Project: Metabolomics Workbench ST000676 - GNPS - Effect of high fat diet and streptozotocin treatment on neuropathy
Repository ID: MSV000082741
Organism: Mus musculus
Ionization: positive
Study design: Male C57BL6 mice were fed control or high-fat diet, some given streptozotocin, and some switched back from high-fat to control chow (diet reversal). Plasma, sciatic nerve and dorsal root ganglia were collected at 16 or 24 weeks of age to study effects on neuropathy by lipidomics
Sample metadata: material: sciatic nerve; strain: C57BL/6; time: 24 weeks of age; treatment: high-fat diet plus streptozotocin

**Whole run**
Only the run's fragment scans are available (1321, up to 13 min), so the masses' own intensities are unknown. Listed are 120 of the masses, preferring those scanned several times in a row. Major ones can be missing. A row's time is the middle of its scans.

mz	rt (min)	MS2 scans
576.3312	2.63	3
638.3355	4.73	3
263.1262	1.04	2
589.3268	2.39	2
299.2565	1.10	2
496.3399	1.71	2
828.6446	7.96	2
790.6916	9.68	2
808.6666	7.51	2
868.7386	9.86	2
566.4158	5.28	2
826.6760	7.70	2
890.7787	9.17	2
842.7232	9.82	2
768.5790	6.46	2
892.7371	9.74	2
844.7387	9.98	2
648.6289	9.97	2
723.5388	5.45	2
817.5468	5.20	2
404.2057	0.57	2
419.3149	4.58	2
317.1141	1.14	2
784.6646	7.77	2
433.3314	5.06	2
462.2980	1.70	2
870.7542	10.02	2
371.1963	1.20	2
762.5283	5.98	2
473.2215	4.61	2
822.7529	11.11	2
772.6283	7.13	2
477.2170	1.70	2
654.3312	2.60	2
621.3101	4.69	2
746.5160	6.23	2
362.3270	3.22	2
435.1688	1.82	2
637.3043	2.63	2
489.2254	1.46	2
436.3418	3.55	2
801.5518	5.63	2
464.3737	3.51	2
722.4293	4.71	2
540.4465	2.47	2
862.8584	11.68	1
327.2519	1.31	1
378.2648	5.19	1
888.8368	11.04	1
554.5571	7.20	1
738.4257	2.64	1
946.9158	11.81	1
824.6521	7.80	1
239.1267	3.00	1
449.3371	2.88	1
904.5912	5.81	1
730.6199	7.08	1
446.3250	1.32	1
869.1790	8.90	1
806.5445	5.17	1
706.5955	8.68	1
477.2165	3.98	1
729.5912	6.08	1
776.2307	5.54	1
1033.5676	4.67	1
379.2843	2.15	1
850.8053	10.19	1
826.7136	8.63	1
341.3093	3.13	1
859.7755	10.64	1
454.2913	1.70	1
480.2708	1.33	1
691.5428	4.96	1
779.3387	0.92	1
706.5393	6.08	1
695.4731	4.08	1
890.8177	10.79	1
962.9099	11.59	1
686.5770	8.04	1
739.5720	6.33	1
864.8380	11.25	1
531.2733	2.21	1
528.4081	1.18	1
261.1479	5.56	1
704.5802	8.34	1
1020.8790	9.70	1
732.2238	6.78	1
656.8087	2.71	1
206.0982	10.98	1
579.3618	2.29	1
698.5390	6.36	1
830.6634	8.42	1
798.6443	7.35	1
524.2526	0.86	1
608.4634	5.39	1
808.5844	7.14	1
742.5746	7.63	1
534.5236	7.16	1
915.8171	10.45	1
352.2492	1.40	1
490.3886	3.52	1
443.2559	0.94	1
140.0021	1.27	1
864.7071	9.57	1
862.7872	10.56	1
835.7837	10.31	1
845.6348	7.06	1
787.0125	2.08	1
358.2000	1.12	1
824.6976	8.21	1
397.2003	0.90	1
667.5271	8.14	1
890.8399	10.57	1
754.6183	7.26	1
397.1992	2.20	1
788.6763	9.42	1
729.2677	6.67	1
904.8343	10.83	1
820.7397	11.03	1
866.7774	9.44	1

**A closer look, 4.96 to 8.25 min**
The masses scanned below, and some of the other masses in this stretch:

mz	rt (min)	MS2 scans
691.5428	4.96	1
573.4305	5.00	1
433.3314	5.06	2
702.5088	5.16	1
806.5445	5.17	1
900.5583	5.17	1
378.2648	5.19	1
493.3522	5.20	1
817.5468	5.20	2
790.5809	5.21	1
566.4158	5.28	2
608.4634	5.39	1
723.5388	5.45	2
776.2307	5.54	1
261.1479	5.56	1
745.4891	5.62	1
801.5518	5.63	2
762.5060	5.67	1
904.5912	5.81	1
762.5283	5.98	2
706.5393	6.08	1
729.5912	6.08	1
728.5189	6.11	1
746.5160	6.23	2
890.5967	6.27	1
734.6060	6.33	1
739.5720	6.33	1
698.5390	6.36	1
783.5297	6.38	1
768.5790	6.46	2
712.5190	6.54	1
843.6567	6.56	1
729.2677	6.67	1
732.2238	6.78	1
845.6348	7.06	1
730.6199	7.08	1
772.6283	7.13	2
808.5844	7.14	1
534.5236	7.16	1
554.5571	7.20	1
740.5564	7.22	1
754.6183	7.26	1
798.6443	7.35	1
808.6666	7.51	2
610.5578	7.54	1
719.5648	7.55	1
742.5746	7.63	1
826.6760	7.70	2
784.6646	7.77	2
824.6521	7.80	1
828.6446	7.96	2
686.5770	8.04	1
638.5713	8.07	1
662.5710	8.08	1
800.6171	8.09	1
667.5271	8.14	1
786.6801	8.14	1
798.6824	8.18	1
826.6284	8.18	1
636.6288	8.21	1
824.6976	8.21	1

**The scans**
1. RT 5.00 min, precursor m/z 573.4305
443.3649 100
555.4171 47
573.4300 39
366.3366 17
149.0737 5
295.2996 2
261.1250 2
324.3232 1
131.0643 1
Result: Ion C31H61N2O5S+, likely [M+H]+ of C31H60N2O5S; structure open. Confidence 0.95. Likely class: Fatty Acyls.
Peak assignments: m/z 573.4300 precursor | m/z 555.4171 C31H59N2O4S+ (H2O lost) | m/z 366.3366 C23H44NO2+ | m/z 149.0737 C5H13N2OS+
Possible structures for C31H60N2O5S [M+H]+ (probability): CCCCCCCCCCCCCCCCCCCC(=O)SCCNC(=O)CCNC(=O)C(O)C(C)(C)CO (in silico): 0.21 | something else: 0.79

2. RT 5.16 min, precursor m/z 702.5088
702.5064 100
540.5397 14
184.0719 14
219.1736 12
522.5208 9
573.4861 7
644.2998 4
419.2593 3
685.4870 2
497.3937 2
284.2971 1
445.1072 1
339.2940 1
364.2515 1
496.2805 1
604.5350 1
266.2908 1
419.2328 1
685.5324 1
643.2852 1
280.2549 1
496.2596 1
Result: phosphatidylcholine; PC 30:2; C38H72NO8P; [M+H]+. Sum composition; the individual chains are not resolved.
Peak assignments: m/z 702.5064 precursor | m/z 573.4861 C37H65O4+ | m/z 522.5208 C34H68NO2+ | m/z 497.3937 C26H58O6P+ | m/z 219.1736 C15H23O+ | m/z 184.0719 C5H15NO4P+

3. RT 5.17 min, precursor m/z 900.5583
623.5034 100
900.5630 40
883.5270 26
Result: Ion C47H83NO13P+, likely [M+NH4]+ of C47H79O13P; structure open. Confidence 1.00. Likely class: Glycerophospholipids.
Peak assignments: m/z 900.5630 precursor | m/z 883.5270 C47H80O13P+ (NH3 lost)

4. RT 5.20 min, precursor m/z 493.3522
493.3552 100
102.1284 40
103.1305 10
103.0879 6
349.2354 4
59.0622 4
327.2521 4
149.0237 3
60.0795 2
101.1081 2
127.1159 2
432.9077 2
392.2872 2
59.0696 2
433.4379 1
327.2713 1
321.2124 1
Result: Fragments with one fitting formula: 102.1284 C6H16N+, 60.0795 C3H10N+. No formula scored well. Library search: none.

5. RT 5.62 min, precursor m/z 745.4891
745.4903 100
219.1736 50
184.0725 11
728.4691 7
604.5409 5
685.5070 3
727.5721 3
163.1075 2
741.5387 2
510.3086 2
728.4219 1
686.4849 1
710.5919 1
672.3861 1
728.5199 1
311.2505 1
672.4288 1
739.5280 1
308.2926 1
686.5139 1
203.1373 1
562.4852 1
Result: [M+NH4]+ of C44H61N3O6; best candidate, uncertain: CC(C)(C)c1cc(Cn2c(=O)n(Cc3cc(C(C)(C)C)c(O)c(C(C)(C)C)c3)c(=O)n(Cc3cc(C(C)(C)C)c(O)c(C(C)(C)C)c3)c2=O)ccc1O. This scan alone may not settle the call. Confidence 0.59.
Peak assignments: m/z 745.4903 precursor | m/z 219.1736 C15H23O+
Possible structures for C44H61N3O6 [M+NH4]+ (probability): CC(C)(C)c1cc(Cn2c(=O)n(Cc3cc(C(C)(C)C)c(O)c(C(C)(C)C)c3)c(=O)n(Cc3cc(C(C)(C)C)c(O)c(C(C)(C)C)c3)c2=O)ccc1O: 0.59 | something else: 0.41

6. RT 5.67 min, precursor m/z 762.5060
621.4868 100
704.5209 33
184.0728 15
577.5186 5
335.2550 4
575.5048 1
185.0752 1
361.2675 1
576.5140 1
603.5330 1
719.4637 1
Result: Composition C43H73NO8P+; not identified further. Confidence 0.99. Likely class: Glycerophospholipids.
Peak assignments: m/z 621.4868 C41H65O4+ | m/z 577.5186 C37H69O4+ | m/z 335.2550 C21H35O3+ | m/z 184.0728 C5H15NO4P+

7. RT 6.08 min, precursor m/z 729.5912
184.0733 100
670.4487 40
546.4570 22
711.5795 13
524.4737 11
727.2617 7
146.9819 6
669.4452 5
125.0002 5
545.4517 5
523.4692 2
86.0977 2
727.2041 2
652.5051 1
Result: [M+H]+ of SM 36:2;O2, C41H81N2O6P. Confidence 1.00.
Peak assignments: m/z 711.5795 C41H80N2O5P+ (H2O lost) | m/z 184.0733 C5H15NO4P+ | m/z 125.0002 C2H6O4P+

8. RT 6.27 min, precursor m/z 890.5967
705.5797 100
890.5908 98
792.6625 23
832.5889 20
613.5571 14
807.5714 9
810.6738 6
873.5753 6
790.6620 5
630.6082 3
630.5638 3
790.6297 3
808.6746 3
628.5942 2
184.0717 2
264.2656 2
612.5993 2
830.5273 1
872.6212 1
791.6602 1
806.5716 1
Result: [M+H]+ of PS 44:7, C50H84NO10P. Confidence 0.99.

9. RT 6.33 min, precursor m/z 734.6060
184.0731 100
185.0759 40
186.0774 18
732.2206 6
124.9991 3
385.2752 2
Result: [M+H]+ of PC O-33:0, C41H84NO7P (rule-based lipid annotation). Only the total of carbons and double bonds is known.
Peak assignments: m/z 184.0731 C5H15NO4P+

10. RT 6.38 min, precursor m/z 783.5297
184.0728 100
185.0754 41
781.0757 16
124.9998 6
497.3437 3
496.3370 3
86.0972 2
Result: Probably PC 34:6;O, C42H72NO9P, as [M+NH4]+. Confidence 0.73.
Peak assignments: m/z 184.0728 C5H15NO4P+ | m/z 124.9998 C2H6O4P+

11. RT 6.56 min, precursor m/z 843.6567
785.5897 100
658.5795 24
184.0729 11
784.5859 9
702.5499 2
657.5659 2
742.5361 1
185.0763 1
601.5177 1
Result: Tentative composition C47H92N2O8P+.
Peak assignments: m/z 785.5897 C44H84NO8P+• | m/z 784.5859 C44H83NO8P+ (C3H9N lost) | m/z 184.0729 C5H15NO4P+

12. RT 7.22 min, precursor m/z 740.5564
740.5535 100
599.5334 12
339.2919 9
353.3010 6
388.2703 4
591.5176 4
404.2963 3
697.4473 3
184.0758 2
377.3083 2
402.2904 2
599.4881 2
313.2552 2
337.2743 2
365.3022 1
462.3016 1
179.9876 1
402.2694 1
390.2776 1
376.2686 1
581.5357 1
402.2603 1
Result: Tentative composition C42H79NO7P+. Confidence 0.76. Likely class: Glycerophospholipids.
Peak assignments: m/z 740.5535 precursor | m/z 404.2963 C28H38NO+ | m/z 377.3083 C27H39N+• | m/z 365.3022 C23H41O3+ | m/z 339.2919 C24H37N+• | m/z 337.2743 C21H37O3+ | m/z 184.0758 C12H10NO+

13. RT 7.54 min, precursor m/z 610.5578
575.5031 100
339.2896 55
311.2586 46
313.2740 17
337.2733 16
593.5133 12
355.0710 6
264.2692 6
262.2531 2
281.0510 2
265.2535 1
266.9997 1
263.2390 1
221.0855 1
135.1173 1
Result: Formula candidates: C41H72NO2+, score 0.43. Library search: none.

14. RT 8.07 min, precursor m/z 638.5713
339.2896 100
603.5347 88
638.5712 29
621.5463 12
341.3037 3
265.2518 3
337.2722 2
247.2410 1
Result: DG 18:1_18:1, C39H72O5, [M+NH4]+; diacylglycerol by its class-specific fragments.
Peak assignments: m/z 638.5712 precursor | m/z 621.5463 C39H73O5+ (NH3 lost) | m/z 603.5347 C39H71O4+ (H2O + NH3 lost) | m/z 339.2896 C21H39O3+

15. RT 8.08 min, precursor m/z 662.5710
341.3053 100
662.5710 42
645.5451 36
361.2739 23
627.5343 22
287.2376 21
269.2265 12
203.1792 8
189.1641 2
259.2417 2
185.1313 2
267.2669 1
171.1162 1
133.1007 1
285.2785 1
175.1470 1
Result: The fragments point to diacylglycerol: DG 18:0_20:4, C41H72O5, [M+NH4]+.
Peak assignments: m/z 662.5710 precursor | m/z 645.5451 C41H73O5+ (NH3 lost) | m/z 627.5343 C41H71O4+ (H2O + NH3 lost) | m/z 361.2739 C23H37O3+ | m/z 341.3053 C21H41O3+ | m/z 287.2376 C20H31O+ | m/z 269.2265 C20H29+ | m/z 203.1792 C15H23+

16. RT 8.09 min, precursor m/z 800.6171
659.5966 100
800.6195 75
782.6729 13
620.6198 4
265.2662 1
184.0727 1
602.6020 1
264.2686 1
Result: Lipid: PE 40:2 (C45H86NO8P, [M+H]+). Only the total of carbons and double bonds is known.
Peak assignments: m/z 800.6195 precursor | m/z 659.5966 C43H79O4+

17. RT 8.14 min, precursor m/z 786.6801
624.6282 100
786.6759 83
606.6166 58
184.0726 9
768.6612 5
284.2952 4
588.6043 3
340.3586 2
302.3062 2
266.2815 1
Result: [M+H]+ of HexCer 40:0;O2, C46H91NO8; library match, given at the level the spectrum supports. Belongs to hexosylceramide.
Peak assignments: m/z 786.6759 precursor | m/z 624.6282 C40H82NO3+ | m/z 606.6166 C40H80NO2+ | m/z 340.3586 C22H46NO+ | m/z 302.3062 C18H40NO2+ | m/z 284.2952 C18H38NO+

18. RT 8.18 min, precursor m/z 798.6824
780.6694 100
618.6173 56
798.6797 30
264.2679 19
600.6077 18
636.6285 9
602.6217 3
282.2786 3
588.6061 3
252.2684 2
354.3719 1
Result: Ion C47H92NO8+, likely [M+H]+ of C47H91NO8; structure open. Confidence 1.00.
Peak assignments: m/z 798.6797 precursor | m/z 780.6694 C47H90NO7+ (H2O lost) | m/z 636.6285 C41H82NO3+ | m/z 618.6173 C41H80NO2+ | m/z 600.6077 C41H78NO+ | m/z 264.2679 C18H34N+

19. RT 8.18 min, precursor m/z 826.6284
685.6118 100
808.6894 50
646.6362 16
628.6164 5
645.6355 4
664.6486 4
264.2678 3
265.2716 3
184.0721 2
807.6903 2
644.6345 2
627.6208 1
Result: Fragments are those of a phosphatidylethanolamine. Mass fits PE 42:3, C47H88NO8P, as [M+H]+.
Peak assignments: m/z 685.6118 C45H81O4+

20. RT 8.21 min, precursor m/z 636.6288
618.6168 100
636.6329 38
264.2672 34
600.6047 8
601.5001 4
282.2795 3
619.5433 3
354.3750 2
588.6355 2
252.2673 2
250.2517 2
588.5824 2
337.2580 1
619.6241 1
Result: Lipid: Cer 18:1;O2/23:0 (C41H81NO3, [M+H]+).
Peak assignments: m/z 636.6329 precursor | m/z 618.6168 C41H80NO2+ (H2O lost) | m/z 600.6047 C41H78NO+ (2 H2O lost) | m/z 264.2672 C18H34N+

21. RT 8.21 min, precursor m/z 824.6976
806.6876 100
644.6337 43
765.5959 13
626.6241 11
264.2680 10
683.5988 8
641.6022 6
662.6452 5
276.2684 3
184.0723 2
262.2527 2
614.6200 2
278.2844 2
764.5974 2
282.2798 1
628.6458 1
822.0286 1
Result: [M+H]+ of HexCer 43:2;O2, C49H93NO8. Confidence 0.99.
Peak assignments: m/z 806.6876 C49H92NO7+ (H2O lost) | m/z 662.6452 C43H84NO3+ | m/z 644.6337 C43H82NO2+ | m/z 641.6022 C40H81O5+ | m/z 626.6241 C43H80NO+ | m/z 264.2680 C18H34N+

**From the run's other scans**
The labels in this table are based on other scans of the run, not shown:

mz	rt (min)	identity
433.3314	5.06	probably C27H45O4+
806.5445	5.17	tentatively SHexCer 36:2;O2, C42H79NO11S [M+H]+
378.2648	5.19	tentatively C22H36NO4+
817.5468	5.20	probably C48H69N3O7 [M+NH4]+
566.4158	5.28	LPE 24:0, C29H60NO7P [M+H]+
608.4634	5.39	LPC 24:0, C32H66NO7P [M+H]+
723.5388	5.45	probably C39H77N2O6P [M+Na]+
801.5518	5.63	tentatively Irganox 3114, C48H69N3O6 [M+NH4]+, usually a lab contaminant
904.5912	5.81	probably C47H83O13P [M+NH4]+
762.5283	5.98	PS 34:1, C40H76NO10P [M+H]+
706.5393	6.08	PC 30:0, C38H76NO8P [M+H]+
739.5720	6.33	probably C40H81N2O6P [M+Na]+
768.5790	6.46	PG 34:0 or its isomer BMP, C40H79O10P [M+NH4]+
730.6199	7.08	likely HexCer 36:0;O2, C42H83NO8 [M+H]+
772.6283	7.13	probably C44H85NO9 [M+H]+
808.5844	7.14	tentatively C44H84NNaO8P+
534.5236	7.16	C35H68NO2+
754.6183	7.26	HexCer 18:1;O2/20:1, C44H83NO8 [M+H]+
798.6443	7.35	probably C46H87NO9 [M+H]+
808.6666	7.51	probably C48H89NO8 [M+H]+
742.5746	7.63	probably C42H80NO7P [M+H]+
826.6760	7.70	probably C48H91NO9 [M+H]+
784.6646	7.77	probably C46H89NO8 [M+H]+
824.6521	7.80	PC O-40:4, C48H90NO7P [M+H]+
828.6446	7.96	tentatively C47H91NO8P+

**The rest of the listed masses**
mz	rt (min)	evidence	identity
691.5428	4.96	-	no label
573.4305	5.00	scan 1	probably C31H60N2O5S [M+H]+
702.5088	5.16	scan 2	PC 30:2, C38H72NO8P [M+H]+
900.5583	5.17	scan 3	probably C47H79O13P [M+NH4]+
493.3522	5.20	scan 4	no label
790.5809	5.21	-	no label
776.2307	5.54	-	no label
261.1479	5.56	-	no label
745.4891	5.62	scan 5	tentatively CC(C)(C)c1cc(Cn2c(=O)n(Cc3cc(C(C)(C)C)c(O)c(C(C)(C)C)c3)c(=O)n(Cc3cc(C(C)(C)C)c(O)c(C(C)(C)C)c3)c2=O)ccc1O, C44H61N3O6 [M+NH4]+, usually a lab contaminant
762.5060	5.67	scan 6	C43H73NO8P+
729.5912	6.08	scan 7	SM 36:2;O2, C41H81N2O6P [M+H]+
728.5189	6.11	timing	probably [M+Na]+ of the molecule that gives 706.5393 (PC 30:0)
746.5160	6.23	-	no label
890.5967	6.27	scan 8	PS 44:7, C50H84NO10P [M+H]+
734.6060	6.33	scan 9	PC O-33:0, C41H84NO7P [M+H]+
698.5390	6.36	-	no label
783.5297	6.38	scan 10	likely PC 34:6;O, C42H72NO9P [M+NH4]+
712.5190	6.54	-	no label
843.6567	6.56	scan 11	tentatively C47H92N2O8P+
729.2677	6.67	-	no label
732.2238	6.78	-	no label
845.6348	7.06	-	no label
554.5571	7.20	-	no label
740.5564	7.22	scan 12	tentatively C42H79NO7P+
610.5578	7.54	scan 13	no label
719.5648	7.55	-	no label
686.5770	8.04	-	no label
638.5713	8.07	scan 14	DG 18:1_18:1, C39H72O5 [M+NH4]+
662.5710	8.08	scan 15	DG 18:0_20:4, C41H72O5 [M+NH4]+
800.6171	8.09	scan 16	PE 40:2, C45H86NO8P [M+H]+
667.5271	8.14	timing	probably [M+Na]+ of the molecule that gives 662.5710 (DG 18:0_20:4)
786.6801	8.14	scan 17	putatively HexCer 40:0;O2, C46H91NO8 [M+H]+
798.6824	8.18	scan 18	probably C47H91NO8 [M+H]+
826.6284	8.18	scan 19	PE 42:3, C47H88NO8P [M+H]+
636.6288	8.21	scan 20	Cer 18:1;O2/23:0, C41H81NO3 [M+H]+
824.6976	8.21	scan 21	HexCer 43:2;O2, C49H93NO8 [M+H]+

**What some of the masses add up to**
- At 6.08 min, 2 masses probably come from one molecule, PC 30:0 (C38H76NO8P): 706.5393 [M+H]+ and 728.5189 [M+Na]+.
- At 8.08 min, 2 masses probably come from one molecule, DG 18:0_20:4 (C41H72O5): 662.5710 [M+NH4]+ and 667.5271 [M+Na]+.